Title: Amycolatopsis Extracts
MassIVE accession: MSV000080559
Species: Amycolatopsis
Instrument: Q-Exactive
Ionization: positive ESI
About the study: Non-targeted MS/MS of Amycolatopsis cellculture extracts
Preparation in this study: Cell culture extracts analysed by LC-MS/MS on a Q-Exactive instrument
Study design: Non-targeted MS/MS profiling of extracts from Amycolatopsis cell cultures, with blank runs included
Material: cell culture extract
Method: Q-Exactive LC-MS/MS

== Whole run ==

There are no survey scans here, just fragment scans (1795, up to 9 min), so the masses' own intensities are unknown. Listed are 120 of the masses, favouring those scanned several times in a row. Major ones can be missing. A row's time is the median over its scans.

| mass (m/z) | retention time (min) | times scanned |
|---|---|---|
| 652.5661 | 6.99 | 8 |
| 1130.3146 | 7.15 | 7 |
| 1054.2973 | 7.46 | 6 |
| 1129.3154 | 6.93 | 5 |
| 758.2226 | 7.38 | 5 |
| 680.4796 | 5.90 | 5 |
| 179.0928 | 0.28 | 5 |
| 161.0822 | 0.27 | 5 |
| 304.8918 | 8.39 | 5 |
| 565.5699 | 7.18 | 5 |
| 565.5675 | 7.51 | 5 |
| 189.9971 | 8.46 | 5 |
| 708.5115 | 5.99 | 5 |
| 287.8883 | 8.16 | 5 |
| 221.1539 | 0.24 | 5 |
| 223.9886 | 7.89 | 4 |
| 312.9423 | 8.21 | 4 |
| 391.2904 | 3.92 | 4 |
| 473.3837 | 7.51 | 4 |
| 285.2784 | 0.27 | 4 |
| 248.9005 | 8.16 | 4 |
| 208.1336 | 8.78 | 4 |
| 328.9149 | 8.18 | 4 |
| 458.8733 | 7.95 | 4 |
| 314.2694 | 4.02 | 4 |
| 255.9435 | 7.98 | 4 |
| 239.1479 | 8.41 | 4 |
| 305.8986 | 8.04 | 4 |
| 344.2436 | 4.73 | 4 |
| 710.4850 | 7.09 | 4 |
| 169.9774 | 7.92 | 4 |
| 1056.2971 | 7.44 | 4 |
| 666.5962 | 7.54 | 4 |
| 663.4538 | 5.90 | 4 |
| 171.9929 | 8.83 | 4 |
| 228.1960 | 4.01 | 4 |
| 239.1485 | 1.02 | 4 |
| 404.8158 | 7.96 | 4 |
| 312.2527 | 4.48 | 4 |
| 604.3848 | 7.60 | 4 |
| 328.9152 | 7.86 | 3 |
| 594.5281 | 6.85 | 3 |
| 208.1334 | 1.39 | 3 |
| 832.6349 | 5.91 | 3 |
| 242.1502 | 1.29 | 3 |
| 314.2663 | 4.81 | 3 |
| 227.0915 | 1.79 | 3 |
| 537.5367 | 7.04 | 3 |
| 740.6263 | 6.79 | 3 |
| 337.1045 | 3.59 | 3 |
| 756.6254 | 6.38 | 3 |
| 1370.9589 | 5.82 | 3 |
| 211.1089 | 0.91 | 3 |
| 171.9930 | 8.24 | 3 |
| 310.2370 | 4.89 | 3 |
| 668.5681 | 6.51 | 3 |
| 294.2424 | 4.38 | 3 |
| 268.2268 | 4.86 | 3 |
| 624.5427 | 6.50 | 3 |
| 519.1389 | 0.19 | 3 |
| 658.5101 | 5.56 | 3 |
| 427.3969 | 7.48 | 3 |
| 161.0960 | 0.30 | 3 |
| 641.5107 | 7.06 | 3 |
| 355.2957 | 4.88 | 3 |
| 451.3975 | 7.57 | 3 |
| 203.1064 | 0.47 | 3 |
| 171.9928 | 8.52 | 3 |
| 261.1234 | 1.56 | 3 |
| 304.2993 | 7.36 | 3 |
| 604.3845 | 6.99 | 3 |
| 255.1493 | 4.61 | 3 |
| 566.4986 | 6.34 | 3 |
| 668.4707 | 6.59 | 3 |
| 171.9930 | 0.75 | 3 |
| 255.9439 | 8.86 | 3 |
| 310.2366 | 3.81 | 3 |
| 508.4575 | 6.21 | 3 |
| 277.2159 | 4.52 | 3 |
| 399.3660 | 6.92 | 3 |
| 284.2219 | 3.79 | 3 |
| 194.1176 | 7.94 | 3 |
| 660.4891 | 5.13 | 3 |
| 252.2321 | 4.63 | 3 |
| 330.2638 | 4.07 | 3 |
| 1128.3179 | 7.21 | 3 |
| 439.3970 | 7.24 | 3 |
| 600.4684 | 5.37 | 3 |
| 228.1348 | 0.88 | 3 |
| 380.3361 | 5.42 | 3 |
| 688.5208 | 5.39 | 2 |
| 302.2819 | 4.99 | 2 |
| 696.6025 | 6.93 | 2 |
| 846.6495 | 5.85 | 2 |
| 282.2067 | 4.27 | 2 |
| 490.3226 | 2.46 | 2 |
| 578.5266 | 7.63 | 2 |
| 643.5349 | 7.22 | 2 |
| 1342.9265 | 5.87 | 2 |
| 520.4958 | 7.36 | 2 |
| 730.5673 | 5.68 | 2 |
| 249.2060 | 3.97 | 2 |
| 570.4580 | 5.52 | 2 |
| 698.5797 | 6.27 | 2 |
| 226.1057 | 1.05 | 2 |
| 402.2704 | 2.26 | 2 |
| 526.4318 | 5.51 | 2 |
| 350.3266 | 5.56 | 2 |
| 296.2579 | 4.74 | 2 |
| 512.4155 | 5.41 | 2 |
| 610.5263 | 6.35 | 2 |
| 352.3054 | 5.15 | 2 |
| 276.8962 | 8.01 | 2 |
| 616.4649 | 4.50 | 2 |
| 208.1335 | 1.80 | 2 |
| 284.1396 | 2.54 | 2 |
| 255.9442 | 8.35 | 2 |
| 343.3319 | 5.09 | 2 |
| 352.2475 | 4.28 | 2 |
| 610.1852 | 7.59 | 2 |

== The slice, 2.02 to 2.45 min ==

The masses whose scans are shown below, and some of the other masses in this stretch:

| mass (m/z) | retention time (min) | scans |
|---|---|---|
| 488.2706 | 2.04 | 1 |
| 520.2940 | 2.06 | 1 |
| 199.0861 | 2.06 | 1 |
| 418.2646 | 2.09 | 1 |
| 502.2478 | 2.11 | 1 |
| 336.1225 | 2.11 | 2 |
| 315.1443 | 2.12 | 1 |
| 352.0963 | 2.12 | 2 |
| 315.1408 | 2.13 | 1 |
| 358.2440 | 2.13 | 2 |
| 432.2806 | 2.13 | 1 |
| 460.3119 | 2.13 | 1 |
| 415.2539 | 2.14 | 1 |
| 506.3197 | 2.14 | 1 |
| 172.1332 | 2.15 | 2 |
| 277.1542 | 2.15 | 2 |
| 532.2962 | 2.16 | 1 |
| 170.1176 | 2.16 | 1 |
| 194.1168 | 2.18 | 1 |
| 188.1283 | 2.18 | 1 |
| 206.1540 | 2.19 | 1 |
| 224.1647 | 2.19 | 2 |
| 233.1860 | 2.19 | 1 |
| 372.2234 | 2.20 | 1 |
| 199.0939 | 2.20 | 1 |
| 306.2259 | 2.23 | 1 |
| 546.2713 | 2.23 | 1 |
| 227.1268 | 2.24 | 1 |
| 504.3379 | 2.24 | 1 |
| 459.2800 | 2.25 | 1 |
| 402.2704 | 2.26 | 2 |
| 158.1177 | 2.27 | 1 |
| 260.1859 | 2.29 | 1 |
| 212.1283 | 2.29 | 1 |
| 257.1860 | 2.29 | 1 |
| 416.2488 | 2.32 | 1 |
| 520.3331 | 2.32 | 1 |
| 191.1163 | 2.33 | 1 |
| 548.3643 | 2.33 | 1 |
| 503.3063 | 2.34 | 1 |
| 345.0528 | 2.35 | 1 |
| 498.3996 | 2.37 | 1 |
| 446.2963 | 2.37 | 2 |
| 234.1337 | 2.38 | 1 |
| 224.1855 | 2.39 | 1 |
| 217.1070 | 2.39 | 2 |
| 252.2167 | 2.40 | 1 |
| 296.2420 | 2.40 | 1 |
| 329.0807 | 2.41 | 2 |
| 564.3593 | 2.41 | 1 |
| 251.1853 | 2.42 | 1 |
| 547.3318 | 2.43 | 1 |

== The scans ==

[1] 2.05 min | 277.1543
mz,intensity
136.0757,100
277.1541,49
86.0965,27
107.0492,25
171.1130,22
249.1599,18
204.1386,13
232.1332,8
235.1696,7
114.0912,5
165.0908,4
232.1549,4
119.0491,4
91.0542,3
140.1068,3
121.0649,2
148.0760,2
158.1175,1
Neutral formula C15H20N2O3 ([M+H]+); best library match Cyclo(Tyr-Leu), SMILES CC(C)CC1NC(=O)C(Cc2ccc(O)cc2)NC1=O. A positional isomer or stereoisomer could give the same spectrum. Belongs to Organic acids and derivatives > Carboxylic acids and derivatives.
Peaks:
86.0965 = C5H12N+ (C10H9NO3 lost)
91.0542 = C7H7+ (C8H14N2O3 lost)
107.0492 = C7H7O+ (C8H14N2O2 lost)
114.0912 = C6H12NO+ (C9H9NO2 lost)
119.0491 = C8H7O+ (C7H14N2O2 lost)
121.0649 = C8H9O+ (C7H12N2O2 lost)
136.0757 = C8H10NO+ (C7H11NO2 lost)
148.0760 = C9H10NO+ (C6H11NO2 lost)
171.1130 = C8H15N2O2+ (C7H6O lost)
204.1386 = C13H18NO+ (C2H3NO2 lost)
232.1332 = C14H18NO2+ (CH3NO lost)
249.1599 = C14H21N2O2+ (CO lost)
277.1541 = precursor

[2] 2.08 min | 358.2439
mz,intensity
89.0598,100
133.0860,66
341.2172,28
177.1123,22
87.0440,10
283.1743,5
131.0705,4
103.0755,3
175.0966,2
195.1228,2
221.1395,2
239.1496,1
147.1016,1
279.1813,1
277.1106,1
C15H36NO8+; most likely C15H32O8 as [M+NH4]+. No structure assigned. Class: Organooxygen compounds.
Peaks:
87.0440 = C4H7O2+
89.0598 = C4H9O2+
133.0860 = C6H13O3+
177.1123 = C8H17O4+
283.1743 = C12H27O7+ (C3H9NO lost)
341.2172 = C15H33O8+ (NH3 lost)

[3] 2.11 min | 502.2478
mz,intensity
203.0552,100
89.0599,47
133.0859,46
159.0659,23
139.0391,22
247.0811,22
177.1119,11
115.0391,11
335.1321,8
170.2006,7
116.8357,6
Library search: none. Candidate ion formulas, none certain: C24H40NO8S+ 0.12. Fragments with one fitting formula: 139.0391 C7H7O3+, 133.0859 C6H13O3+, 115.0391 C5H7O3+, 89.0599 C4H9O2+. Possible markers: 133.0859 (polyethylene glycol unit), 89.0599 (polyethylene glycol unit).

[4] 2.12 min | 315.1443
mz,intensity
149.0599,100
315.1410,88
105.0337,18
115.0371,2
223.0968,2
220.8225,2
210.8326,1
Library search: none. Candidate ion formulas, none certain: C15H23O7+ 0.58. If right, neutral C15H22O7, [M+H]+. If C15H23O7+: assigned ions: 149.0599 C9H9O2+, 105.0337 C7H5O+.

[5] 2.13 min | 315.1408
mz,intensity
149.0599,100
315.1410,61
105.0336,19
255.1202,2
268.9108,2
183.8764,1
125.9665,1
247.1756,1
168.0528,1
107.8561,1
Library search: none. Candidate ion formulas, none certain: C19H23O2S+ 0.14; C13H24NaO7+ 0.09.

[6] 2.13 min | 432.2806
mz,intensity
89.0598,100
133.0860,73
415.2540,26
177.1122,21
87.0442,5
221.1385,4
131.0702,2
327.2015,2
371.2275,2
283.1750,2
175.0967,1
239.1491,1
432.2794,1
[M+NH4]+ of C18H38O10, probably Nonaethylene glycol, OCCOCCOCCOCCOCCOCCOCCOCCOCCO. Class: Organooxygen compounds.
Structure candidates for C18H38O10 [M+NH4]+, most likely first:
Nonaethylene glycol, OCCOCCOCCOCCOCCOCCOCCOCCOCCO (0.88)
not listed (0.12)
Peaks:
87.0442 = C4H7O2+
89.0598 = C4H9O2+
133.0860 = C6H13O3+
177.1122 = C8H17O4+
221.1385 = C10H21O5+
415.2540 = C18H39O10+ (NH3 lost)
432.2794 = precursor

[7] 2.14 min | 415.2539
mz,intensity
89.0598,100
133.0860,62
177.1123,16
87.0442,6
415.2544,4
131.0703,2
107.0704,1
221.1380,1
Elutes with scan 6, and the two masses fit one molecule, C18H38O10, as [M+NH4]+ there and [M+H]+ here. Tentative: Nonaethylene glycol (C18H38O10, [M+H]+), OCCOCCOCCOCCOCCOCCOCCOCCOCCO, or a close isomer. Belongs to Organic oxygen compounds / Organooxygen compounds.
Peaks:
87.0442 = C4H7O2+
89.0598 = C4H9O2+
107.0704 = C4H11O3+
131.0703 = C6H11O3+
133.0860 = C6H13O3+
177.1123 = C8H17O4+
221.1380 = C10H21O5+ (C8H18O5 lost)
415.2544 = precursor

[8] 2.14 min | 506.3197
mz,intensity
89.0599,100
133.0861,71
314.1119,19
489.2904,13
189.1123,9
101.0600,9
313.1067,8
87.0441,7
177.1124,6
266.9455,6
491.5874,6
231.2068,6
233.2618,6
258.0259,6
C21H48NO12+; most likely C21H44O12 as [M+NH4]+. No structure assigned.
Structure candidates for C21H44O12 [M+NH4]+, most likely first:
OCCOCCOCCOCCOCCOCC(O)COCCOCCOCCOCCO (in silico) (0.06)
OCCOCCOCCOCCOCCOCCOCC(O)COCCOCCOCCO (in silico) (0.06)
not listed (0.88)
Peaks:
87.0441 = C4H7O2+
89.0599 = C4H9O2+
101.0600 = C5H9O2+
133.0861 = C6H13O3+
177.1124 = C8H17O4+
189.1123 = C9H17O4+
489.2904 = C21H45O12+ (NH3 lost)

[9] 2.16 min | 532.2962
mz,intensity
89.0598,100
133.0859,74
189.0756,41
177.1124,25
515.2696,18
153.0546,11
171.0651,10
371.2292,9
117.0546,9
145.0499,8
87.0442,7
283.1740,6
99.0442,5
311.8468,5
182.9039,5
Ion formula probably C22H46NO13+. This spectrum alone may not be enough to confirm it.
Peaks:
87.0442 = C4H7O2+
89.0598 = C4H9O2+
99.0442 = C5H7O2+
117.0546 = C5H9O3+
133.0859 = C6H13O3+
145.0499 = C6H9O4+
153.0546 = C8H9O3+
171.0651 = C8H11O4+
177.1124 = C8H17O4+
189.0756 = C8H13O5+
371.2292 = C16H35O9+ (C6H11NO4 lost)
515.2696 = C22H43O13+ (NH3 lost)

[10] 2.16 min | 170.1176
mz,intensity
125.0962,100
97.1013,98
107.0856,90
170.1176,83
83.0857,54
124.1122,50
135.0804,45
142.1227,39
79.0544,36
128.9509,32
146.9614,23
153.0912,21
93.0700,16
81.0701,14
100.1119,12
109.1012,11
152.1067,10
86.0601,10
Composition C9H16NO2+; not identified further.
Peaks:
79.0544 = C6H7+ (C3H9NO2 lost)
81.0701 = C6H9+ (C3H7NO2 lost)
83.0857 = C6H11+ (C3H5NO2 lost)
86.0601 = C4H8NO+ (C5H8O lost)
93.0700 = C7H9+ (C2H7NO2 lost)
97.1013 = C7H13+ (C2H3NO2 lost)
100.1119 = C6H14N+ (C3H2O2 lost)
107.0856 = C8H11+ (CH5NO2 lost)
109.1012 = C8H13+ (CH3NO2 lost)
124.1122 = C8H14N+ (CH2O2 lost)
125.0962 = C8H13O+ (CH3NO lost)
135.0804 = C9H11O+ (H2O + NH3 lost)
142.1227 = C8H16NO+ (CO lost)
152.1067 = C9H14NO+ (H2O lost)
153.0912 = C9H13O2+ (NH3 lost)
170.1176 = precursor

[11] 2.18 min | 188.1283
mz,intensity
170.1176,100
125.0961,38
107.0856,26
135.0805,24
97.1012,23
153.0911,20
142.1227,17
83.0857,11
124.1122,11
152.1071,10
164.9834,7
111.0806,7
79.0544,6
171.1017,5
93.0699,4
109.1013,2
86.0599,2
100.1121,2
C9H18NO3+; most likely C9H17NO3 as [M+H]+. No structure assigned. Class: Fatty Acyls.
Structure candidates for C9H17NO3 [M+H]+, most likely first:
9-amino-9-oxononanoic acid, NC(=O)CCCCCCCC(=O)O (0.33)
8-amino-7-oxononanoic acid, CC(N)C(=O)CCCCCC(=O)O (0.07)
8-amino-2-methyl-8-oxooctanoic acid, CC(CCCCCC(N)=O)C(=O)O (0.05)
not listed (0.55)
Peaks:
79.0544 = C6H7+
83.0857 = C6H11+ (C3H7NO3 lost)
93.0699 = C7H9+
97.1012 = C7H13+ (C2H5NO3 lost)
107.0856 = C8H11+
111.0806 = C7H11O+ (C2H7NO2 lost)
124.1122 = C8H14N+ (CH2O2 + H2O lost)
125.0961 = C8H13O+ (CH5NO2 lost)
135.0805 = C9H11O+ (2 H2O + NH3 lost)
142.1227 = C8H16NO+ (CH2O2 lost)
152.1071 = C9H14NO+ (2 H2O lost)
153.0911 = C9H13O2+ (H2O + NH3 lost)
170.1176 = C9H16NO2+ (H2O lost)
171.1017 = C9H15O3+ (NH3 lost)

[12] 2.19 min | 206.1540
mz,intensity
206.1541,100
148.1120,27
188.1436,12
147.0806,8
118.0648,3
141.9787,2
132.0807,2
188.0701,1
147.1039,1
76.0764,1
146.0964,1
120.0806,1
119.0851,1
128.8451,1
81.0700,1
Composition C13H20NO+; not identified further.
Peaks:
76.0764 = C3H10NO+ (C10H10 lost)
118.0648 = C8H8N+ (C5H12O lost)
120.0806 = C8H10N+ (C5H10O lost)
132.0807 = C9H10N+ (C4H10O lost)
146.0964 = C10H12N+ (C3H8O lost)
147.0806 = C10H11O+ (C3H9N lost)
148.1120 = C10H14N+ (C3H6O lost)
188.1436 = C13H18N+ (H2O lost)
206.1541 = precursor

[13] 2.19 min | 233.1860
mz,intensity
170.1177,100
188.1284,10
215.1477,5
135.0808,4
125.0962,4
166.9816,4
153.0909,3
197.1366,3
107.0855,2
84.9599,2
C11H25N2O3+; most likely C11H21NO3 as [M+NH4]+. No structure assigned.
Structure candidates for C11H21NO3 [M+NH4]+, most likely first:
CN(C)C(=O)CCCCCCCC(=O)O (in silico) (0.08)
ethyl 9-amino-9-oxononanoate, CCOC(=O)CCCCCCCC(N)=O (0.06)
not listed (0.86)
Peaks:
170.1177 = C9H16NO2+
188.1284 = C9H18NO3+ (C2H7N lost)

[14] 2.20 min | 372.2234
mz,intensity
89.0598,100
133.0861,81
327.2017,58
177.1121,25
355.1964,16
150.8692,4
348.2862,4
C15H34NO9+; most likely C15H30O9 as [M+NH4]+. No structure assigned. Class: Carboxylic acids and derivatives.
Structure candidates for C15H30O9 [M+NH4]+, most likely first:
O=C(O)CCOCCOCCOCCOCCOCCOCCO (0.43)
COC(=O)COCCOCCOCCOCCOCCOCCO (0.09)
not listed (0.48)
Peaks:
89.0598 = C4H9O2+
133.0861 = C6H13O3+
177.1121 = C8H17O4+ (C7H17NO5 lost)
327.2017 = C14H31O8+ (CH3NO lost)
355.1964 = C15H31O9+ (NH3 lost)

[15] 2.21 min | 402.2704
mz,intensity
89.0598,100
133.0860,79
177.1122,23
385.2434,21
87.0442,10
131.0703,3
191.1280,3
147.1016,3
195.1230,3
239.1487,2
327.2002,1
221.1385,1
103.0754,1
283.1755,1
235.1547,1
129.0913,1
C17H40NO9+; most likely C17H36O9 as [M+NH4]+. No structure assigned. Class: Organooxygen compounds.
Structure candidates for C17H36O9 [M+NH4]+, most likely first:
COCCOCCOCCOCCOCCOCCOCCOCCO (0.23)
OCCOCCOCCOCCCOCCOCCOCCOCCO (in silico) (0.06)
OCCOCCOCCCOCCOCCOCCOCCOCCO (in silico) (0.03)
not listed (0.68)
Peaks:
87.0442 = C4H7O2+
89.0598 = C4H9O2+
133.0860 = C6H13O3+
177.1122 = C8H17O4+
385.2434 = C17H37O9+ (NH3 lost)

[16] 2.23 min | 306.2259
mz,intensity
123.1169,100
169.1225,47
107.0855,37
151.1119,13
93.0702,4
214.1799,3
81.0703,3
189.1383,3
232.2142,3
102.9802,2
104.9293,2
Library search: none. Formula: undetermined. Fragments with one fitting formula: 123.1169 C9H15+, 107.0855 C8H11+.

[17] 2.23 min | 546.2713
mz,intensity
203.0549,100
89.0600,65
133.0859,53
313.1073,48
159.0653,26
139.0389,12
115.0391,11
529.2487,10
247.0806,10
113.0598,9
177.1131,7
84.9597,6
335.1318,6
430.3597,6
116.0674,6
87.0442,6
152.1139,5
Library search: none. Formula: undetermined. Fragments with one fitting formula: 139.0389 C7H7O3+, 133.0859 C6H13O3+, 115.0391 C5H7O3+, 113.0598 C6H9O2+, 89.0600 C4H9O2+, 87.0442 C4H7O2+. Possible markers: 133.0859 (polyethylene glycol unit), 89.0600 (polyethylene glycol unit).

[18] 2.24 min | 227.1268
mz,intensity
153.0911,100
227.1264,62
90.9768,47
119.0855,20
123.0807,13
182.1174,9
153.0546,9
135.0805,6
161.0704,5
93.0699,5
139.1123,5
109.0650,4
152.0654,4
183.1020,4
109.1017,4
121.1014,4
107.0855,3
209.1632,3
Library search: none. Formula: undetermined. Fragments with one fitting formula: 153.0546 C8H9O3+, 135.0805 C9H11O+, 123.0807 C8H11O+, 119.0855 C9H11+, 93.0699 C7H9+.

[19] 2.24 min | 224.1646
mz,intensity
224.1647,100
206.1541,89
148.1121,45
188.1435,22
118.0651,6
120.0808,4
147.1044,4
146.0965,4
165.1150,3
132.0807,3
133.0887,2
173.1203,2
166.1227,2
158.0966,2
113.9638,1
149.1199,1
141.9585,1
C13H22NO2+; most likely C13H21NO2 as [M+H]+. No structure assigned. Class: Benzene and substituted derivatives.
Structure candidates for C13H21NO2 [M+H]+, most likely first:
1-[N-(2-hydroxypropyl)-4-methylanilino]propan-2-ol, Cc1ccc(N(CC(C)O)CC(C)O)cc1 (0.34)
1-[N-(2-hydroxypropyl)-3-methylanilino]propan-2-ol, Cc1cccc(N(CC(C)O)CC(C)O)c1 (0.15)
1-[N-(2-hydroxypropyl)-2-methylanilino]propan-2-ol, Cc1ccccc1N(CC(C)O)CC(C)O (0.06)
not listed (0.45)
Peaks:
118.0651 = C8H8N+
120.0808 = C8H10N+ (C5H12O2 lost)
146.0965 = C10H12N+
148.1121 = C10H14N+ (C3H8O2 lost)
188.1435 = C13H18N+ (2 H2O lost)
206.1541 = C13H20NO+ (H2O lost)
224.1647 = precursor

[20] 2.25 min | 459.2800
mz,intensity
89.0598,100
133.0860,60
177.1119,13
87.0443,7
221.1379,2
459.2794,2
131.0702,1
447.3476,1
C20H42O11, seen as [M+H]+; assigned to decaethylene glycol, OCCOCCOCCOCCOCCOCCOCCOCCOCCOCCO. Class: Organooxygen compounds.
Structure candidates for C20H42O11 [M+H]+, most likely first:
decaethylene glycol, OCCOCCOCCOCCOCCOCCOCCOCCOCCOCCO (0.92)
not listed (0.08)
Peaks:
87.0443 = C4H7O2+
89.0598 = C4H9O2+
133.0860 = C6H13O3+
177.1119 = C8H17O4+
459.2794 = precursor

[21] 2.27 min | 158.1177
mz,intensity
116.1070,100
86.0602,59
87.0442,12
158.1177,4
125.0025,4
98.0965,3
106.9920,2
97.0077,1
C8H16NO2+; most likely C8H15NO2 as [M+H]+. No structure assigned.
Peaks:
86.0602 = C4H8NO+ (C4H8O lost)
87.0442 = C4H7O2+ (C4H9N lost)
116.1070 = C6H14NO+ (C2H2O lost)
158.1177 = precursor

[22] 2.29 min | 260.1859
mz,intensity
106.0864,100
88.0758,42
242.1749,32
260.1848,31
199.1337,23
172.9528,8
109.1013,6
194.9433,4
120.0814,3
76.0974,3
Composition C13H26NO4+; not identified further. Class: Fatty Acyls.
Peaks:
88.0758 = C4H10NO+ (C9H16O3 lost)
106.0864 = C4H12NO2+ (C9H14O2 lost)
109.1013 = C8H13+ (C5H13NO4 lost)
199.1337 = C11H19O3+ (C2H7NO lost)
242.1749 = C13H24NO3+ (H2O lost)
260.1848 = precursor

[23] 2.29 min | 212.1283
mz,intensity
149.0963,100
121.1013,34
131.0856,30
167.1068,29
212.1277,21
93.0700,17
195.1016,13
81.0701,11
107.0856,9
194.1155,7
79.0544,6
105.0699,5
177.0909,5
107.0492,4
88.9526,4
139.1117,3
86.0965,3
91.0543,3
Composition C11H18NO3+; not identified further.
Peaks:
79.0544 = C6H7+ (C5H11NO3 lost)
81.0701 = C6H9+ (C5H9NO3 lost)
93.0700 = C7H9+ (C4H9NO3 lost)
105.0699 = C8H9+ (C3H9NO3 lost)
107.0492 = C7H7O+ (C4H11NO2 lost)
107.0856 = C8H11+ (C3H7NO3 lost)
121.1013 = C9H13+ (C2H5NO3 lost)
131.0856 = C10H11+
149.0963 = C10H13O+ (CH5NO2 lost)
167.1068 = C10H15O2+ (CH3NO lost)
177.0909 = C11H13O2+ (H2O + NH3 lost)
195.1016 = C11H15O3+ (NH3 lost)
212.1277 = precursor

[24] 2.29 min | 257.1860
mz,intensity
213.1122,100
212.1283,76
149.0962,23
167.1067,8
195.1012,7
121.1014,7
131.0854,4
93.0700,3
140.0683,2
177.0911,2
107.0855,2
Composition C13H25N2O3+; not identified further. This scan alone may not settle the call. Some main peaks are unassigned, so the spectrum may be mixed.

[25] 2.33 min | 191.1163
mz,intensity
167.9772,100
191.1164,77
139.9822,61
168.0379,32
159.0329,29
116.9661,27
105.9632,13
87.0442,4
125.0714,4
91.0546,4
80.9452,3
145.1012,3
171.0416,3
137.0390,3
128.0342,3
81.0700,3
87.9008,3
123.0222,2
Reads as inorganic or metal-containing ion.

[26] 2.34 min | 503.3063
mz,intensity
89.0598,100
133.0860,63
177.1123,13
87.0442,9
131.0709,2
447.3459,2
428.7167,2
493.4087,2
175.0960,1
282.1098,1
[M+H]+ of undecaethylene glycol (C22H46O12); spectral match. OCCOCCOCCOCCOCCOCCOCCOCCOCCOCCOCCO. Belongs to Organic oxygen compounds > Organooxygen compounds.
Peaks:
87.0442 = C4H7O2+
89.0598 = C4H9O2+
131.0709 = C6H11O3+
133.0860 = C6H13O3+
175.0960 = C8H15O4+
177.1123 = C8H17O4+

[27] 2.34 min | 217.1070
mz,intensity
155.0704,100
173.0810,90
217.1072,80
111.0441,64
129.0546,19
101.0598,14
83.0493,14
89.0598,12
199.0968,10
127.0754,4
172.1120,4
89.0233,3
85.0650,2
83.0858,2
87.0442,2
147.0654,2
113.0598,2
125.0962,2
Composition C10H17O5+; not identified further.
Peaks:
83.0493 = C5H7O+ (C5H10O4 lost)
89.0598 = C4H9O2+ (C6H8O3 lost)
101.0598 = C5H9O2+ (C5H8O3 lost)
111.0441 = C6H7O2+ (C4H10O3 lost)
129.0546 = C6H9O3+ (C4H8O2 lost)
155.0704 = C8H11O3+ (C2H6O2 lost)
173.0810 = C8H13O4+ (C2H4O lost)
199.0968 = C10H15O4+ (H2O lost)
217.1072 = precursor

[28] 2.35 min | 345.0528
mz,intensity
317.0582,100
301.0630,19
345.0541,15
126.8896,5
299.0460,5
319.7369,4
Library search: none. Candidate ion formulas, none certain: C18H14ClO5+ 0.28. Precursor loses CO to 317.0582, CO2 to 301.0630.

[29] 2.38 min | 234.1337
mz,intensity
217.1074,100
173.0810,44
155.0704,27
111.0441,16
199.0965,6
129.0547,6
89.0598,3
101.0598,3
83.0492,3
Composition C10H20NO5+; not identified further.
Peaks:
111.0441 = C6H7O2+
129.0547 = C6H9O3+ (C4H11NO2 lost)
155.0704 = C8H11O3+
173.0810 = C8H13O4+ (C2H7NO lost)
199.0965 = C10H15O4+ (H2O + NH3 lost)
217.1074 = C10H17O5+ (NH3 lost)

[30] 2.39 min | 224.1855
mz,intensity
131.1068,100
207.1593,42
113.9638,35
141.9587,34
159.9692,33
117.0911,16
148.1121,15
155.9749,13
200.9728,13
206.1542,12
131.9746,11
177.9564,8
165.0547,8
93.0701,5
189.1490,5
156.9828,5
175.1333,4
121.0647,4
C10H26NO4+; most likely C10H22O4 as [M+NH4]+. No structure assigned.

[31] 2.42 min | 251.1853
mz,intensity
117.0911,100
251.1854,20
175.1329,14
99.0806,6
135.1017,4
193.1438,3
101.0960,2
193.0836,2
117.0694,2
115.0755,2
Composition C12H27O5+; not identified further. Class: Organooxygen compounds.
Peaks:
99.0806 = C6H11O+
117.0911 = C6H13O2+ (C6H14O3 lost)
175.1329 = C9H19O3+ (C3H8O2 lost)
251.1854 = precursor

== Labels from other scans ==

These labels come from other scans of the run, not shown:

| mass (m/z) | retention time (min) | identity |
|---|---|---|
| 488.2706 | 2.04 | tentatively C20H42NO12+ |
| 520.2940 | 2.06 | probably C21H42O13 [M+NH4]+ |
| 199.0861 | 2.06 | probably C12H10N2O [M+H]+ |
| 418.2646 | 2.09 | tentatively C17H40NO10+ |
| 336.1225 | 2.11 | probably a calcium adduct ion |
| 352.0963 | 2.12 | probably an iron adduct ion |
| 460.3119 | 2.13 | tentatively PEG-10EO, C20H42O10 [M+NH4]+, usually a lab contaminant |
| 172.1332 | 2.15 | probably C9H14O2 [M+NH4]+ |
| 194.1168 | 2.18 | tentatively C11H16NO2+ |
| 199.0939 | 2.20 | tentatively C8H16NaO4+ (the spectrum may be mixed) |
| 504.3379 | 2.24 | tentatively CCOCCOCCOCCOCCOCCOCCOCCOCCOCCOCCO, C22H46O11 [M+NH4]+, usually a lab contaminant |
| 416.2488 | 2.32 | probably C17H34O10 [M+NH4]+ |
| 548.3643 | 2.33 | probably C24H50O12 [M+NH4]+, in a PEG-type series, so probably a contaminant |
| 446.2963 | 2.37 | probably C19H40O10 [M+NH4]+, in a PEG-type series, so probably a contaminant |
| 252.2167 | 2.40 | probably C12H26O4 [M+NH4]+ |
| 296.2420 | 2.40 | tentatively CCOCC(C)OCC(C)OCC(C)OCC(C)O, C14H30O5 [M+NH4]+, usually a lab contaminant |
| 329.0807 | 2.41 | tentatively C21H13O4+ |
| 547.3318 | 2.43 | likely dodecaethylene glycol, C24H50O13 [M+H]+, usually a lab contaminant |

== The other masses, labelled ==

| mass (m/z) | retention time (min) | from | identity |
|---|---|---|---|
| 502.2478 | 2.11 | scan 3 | no label |
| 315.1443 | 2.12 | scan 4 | no label |
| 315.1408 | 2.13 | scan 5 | no label |
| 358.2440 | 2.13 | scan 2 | probably C15H32O8 [M+NH4]+, in a PEG-type series, so probably a contaminant |
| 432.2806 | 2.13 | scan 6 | likely Nonaethylene glycol, C18H38O10 [M+NH4]+, usually a lab contaminant |
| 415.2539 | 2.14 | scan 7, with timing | probably [M+H]+ of the molecule that gives 432.2806 (likely Nonaethylene glycol), usually a lab contaminant |
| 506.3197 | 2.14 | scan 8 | probably C21H44O12 [M+NH4]+ |
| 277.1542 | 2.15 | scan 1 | putatively Cyclo(Tyr-Leu) or an isomer, C15H20N2O3 [M+H]+ |
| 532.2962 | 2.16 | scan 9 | tentatively C22H46NO13+ |
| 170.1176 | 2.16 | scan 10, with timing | probably [M+H-H2O]+ of the molecule that gives 188.1283 (C9H17NO3) |
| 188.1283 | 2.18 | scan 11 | probably C9H17NO3 [M+H]+ |
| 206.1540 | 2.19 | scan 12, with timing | probably [M+H-H2O]+ of the molecule that gives 224.1647 (C13H21NO2) |
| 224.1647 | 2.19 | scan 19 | probably C13H21NO2 [M+H]+ |
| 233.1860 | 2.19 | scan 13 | probably C11H21NO3 [M+NH4]+ |
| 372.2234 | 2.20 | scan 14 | probably C15H30O9 [M+NH4]+ |
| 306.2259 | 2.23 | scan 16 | no label |
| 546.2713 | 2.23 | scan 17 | no label |
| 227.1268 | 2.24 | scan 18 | no label |
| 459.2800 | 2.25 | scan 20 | decaethylene glycol, C20H42O11 [M+H]+, usually a lab contaminant |
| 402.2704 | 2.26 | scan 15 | probably C17H36O9 [M+NH4]+, in a PEG-type series, so probably a contaminant |
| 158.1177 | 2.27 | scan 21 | probably C8H15NO2 [M+H]+ |
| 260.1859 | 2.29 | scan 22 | C13H26NO4+ |
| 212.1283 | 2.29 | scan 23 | C11H18NO3+ |
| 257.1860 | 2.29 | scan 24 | probably C13H25N2O3+ (the spectrum may be mixed) |
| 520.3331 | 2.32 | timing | probably [M+NH4]+ of the molecule that gives 503.3063 (putatively undecaethylene glycol), usually a lab contaminant |
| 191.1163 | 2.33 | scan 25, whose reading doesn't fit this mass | no label |
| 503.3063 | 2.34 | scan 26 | putatively undecaethylene glycol, C22H46O12 [M+H]+, usually a lab contaminant |
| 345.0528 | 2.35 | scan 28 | no label |
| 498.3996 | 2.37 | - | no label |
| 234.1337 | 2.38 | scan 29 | C10H20NO5+ |
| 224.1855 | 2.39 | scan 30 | probably C10H22O4 [M+NH4]+ |
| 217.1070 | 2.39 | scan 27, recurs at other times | C10H17O5+ (perhaps background, or a peak's tail) |
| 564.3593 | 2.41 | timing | probably [M+NH4]+ of the molecule that gives 547.3318 (likely dodecaethylene glycol), usually a lab contaminant |
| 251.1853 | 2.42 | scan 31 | C12H27O5+ |

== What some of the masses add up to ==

- At 2.13 min, 2 masses probably come from one molecule, likely Nonaethylene glycol (C18H38O10), usually a lab contaminant: 432.2806 [M+NH4]+ and 415.2539 [M+H]+.
- At 2.18 min, 2 masses probably come from one molecule, C9H17NO3: 188.1283 [M+H]+ and 170.1176 [M+H-H2O]+.
- At 2.19 min, 2 masses probably come from one molecule, C13H21NO2: 224.1647 [M+H]+ and 206.1540 [M+H-H2O]+.
- At 2.34 min, 2 masses probably come from one molecule, putatively undecaethylene glycol (C22H46O12), usually a lab contaminant: 503.3063 [M+H]+ and 520.3331 [M+NH4]+.
- At 2.43 min, 2 masses probably come from one molecule, likely dodecaethylene glycol (C24H50O13), usually a lab contaminant: 547.3318 [M+H]+ and 564.3593 [M+NH4]+.